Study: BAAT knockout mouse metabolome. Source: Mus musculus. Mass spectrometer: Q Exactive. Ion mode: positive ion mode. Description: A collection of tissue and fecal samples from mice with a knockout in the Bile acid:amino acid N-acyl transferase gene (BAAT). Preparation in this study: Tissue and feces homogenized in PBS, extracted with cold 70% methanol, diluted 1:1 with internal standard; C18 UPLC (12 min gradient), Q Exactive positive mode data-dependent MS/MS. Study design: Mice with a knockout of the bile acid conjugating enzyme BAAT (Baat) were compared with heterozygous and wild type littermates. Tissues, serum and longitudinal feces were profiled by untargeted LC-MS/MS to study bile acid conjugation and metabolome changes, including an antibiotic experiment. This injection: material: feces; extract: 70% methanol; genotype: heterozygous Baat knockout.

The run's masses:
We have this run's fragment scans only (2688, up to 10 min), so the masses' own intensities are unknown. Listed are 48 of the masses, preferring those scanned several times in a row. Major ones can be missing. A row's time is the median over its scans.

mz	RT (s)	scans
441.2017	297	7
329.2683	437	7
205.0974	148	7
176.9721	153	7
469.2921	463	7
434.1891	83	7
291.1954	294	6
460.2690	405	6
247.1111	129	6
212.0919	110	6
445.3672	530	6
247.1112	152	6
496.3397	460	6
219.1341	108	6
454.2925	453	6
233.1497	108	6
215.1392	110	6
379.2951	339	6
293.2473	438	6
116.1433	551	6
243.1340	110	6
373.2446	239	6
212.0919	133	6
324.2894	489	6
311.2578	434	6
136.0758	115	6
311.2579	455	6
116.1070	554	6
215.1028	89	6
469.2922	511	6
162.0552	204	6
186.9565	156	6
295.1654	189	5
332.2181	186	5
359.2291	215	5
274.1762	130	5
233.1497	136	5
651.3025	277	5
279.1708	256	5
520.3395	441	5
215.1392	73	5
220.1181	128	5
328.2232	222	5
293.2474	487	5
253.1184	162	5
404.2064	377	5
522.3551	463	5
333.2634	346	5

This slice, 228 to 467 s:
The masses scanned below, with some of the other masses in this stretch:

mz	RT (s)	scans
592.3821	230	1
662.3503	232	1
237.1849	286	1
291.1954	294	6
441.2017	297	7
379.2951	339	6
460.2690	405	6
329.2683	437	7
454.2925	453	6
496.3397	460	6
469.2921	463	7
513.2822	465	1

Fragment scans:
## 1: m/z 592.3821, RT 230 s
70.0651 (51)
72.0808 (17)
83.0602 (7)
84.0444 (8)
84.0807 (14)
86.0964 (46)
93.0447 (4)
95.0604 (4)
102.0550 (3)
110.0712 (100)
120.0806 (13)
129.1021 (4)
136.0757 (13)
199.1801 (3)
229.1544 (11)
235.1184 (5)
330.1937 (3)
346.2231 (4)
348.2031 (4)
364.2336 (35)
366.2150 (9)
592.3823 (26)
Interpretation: [M+H]+ of C29H49N7O6; a weak lead is CCC(C)C(NC(=O)C1CCCN1C(=O)C(Cc1cnc[nH]1)NC(=O)C(CC(C)C)NC(=O)C(N)CC(C)C)C(=O)O or something close to it. Class: Polypeptides.
Peaks: 70.0651 C4H8N+; 72.0808 C4H10N+; 83.0602 C4H7N2+; 84.0444 C4H6NO+; 84.0807 C5H10N+; 86.0964 C5H12N+; 93.0447 C5H5N2+; 110.0712 C5H8N3+; 120.0806 C8H10N+; 129.1021 C6H13N2O+; 136.0757 C8H10NO+; 229.1544 C11H21N2O3+; 364.2336 C18H30N5O3+; 592.3823 C29H50N7O6+ (precursor)
Chance of each structure for C29H49N7O6 [M+H]+: CCC(C)C(NC(=O)C1CCCN1C(=O)C(Cc1cnc[nH]1)NC(=O)C(CC(C)C)NC(=O)C(N)CC(C)C)C(=O)O (21%); none of these (79%)

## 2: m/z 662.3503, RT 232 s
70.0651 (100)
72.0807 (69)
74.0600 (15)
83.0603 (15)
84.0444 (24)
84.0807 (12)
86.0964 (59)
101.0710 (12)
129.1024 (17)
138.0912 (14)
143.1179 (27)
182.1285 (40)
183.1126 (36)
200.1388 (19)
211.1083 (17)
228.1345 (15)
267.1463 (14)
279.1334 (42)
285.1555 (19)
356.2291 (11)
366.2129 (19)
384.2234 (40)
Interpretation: Ion C31H48N7O9+, likely [M+H]+ of C31H47N7O9; structure open.
Peaks: 70.0651 C4H8N+; 72.0807 C4H10N+; 74.0600 C3H8NO+; 83.0603 C4H7N2+; 84.0444 C4H6NO+; 84.0807 C5H10N+; 86.0964 C5H12N+; 101.0710 C4H9N2O+; 129.1024 C6H13N2O+; 138.0912 C8H12NO+; 143.1179 C7H15N2O+; 182.1285 C9H16N3O+; 183.1126 C9H15N2O2+; 200.1388 C9H18N3O2+; 211.1083 C10H15N2O3+; 228.1345 C10H18N3O3+; 267.1463 C14H21NO4+•; 279.1334 C14H19N2O4+; 285.1555 C12H21N4O4+
Chance of each structure for C31H47N7O9 [M+H]+: CC(C)C(NC(=O)C(N)CCC(N)=O)C(=O)NCC(=O)NC(C(=O)N1CCCC1C(=O)NC(Cc1ccc(O)cc1)C(=O)O)C(C)C (in silico) (19%); none of these (81%)

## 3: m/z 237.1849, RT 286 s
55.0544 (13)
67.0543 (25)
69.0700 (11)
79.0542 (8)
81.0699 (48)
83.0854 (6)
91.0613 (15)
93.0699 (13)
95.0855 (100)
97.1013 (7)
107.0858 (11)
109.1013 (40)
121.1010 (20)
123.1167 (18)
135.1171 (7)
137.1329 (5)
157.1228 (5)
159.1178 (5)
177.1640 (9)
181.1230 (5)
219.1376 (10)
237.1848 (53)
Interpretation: Ion C15H25O2+, likely [M+H]+ of C15H24O2; structure open.
Peaks: 55.0544 C4H7+; 67.0543 C5H7+; 69.0700 C5H9+; 79.0542 C6H7+; 81.0699 C6H9+; 83.0854 C6H11+; 93.0699 C7H9+; 95.0855 C7H11+; 97.1013 C7H13+; 107.0858 C8H11+; 109.1013 C8H13+; 121.1010 C9H13+; 123.1167 C9H15+; 135.1171 C10H15+; 137.1329 C10H17+; 157.1228 C9H17O2+; 159.1178 C12H15+; 177.1640 C13H21+; 181.1230 C11H17O2+; 237.1848 C15H25O2+ (precursor)

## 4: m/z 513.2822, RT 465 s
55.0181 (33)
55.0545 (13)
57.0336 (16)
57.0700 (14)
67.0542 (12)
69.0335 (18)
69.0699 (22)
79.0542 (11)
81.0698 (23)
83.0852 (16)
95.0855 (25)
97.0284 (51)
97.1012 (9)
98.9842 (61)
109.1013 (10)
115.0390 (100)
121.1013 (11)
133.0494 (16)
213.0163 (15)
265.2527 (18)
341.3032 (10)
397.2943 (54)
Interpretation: Small ions: 133.0494 C5H9O4+, 121.1013 C9H13+, 115.0390 C5H7O3+, 109.1013 C8H13+, 97.1012 C7H13+, 97.0284 C5H5O2+, 95.0855 C7H11+, 83.0852 C6H11+, 81.0698 C6H9+, 79.0542 C6H7+, 69.0699 C5H9+, 69.0335 C4H5O+, 67.0542 C5H7+, 57.0700 C4H9+, 57.0336 C3H5O+, 55.0545 C4H7+, 55.0181 C3H3O+. Ranked ion formulas (unconfirmed): C28H42NaO7+, score 0.28.

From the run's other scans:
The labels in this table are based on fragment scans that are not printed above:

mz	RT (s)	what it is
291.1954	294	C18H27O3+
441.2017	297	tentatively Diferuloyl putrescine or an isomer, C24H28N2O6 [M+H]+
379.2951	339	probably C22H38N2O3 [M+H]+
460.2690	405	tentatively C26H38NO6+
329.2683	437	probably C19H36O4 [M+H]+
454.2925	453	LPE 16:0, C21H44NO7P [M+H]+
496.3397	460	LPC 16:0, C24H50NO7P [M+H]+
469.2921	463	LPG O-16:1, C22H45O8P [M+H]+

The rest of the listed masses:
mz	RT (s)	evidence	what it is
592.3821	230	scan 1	tentatively CCC(C)C(NC(=O)C1CCCN1C(=O)C(Cc1cnc[nH]1)NC(=O)C(CC(C)C)NC(=O)C(N)CC(C)C)C(=O)O or an isomer, C29H49N7O6 [M+H]+
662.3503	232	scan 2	probably C31H47N7O9 [M+H]+
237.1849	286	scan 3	probably C15H24O2 [M+H]+
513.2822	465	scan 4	unlabelled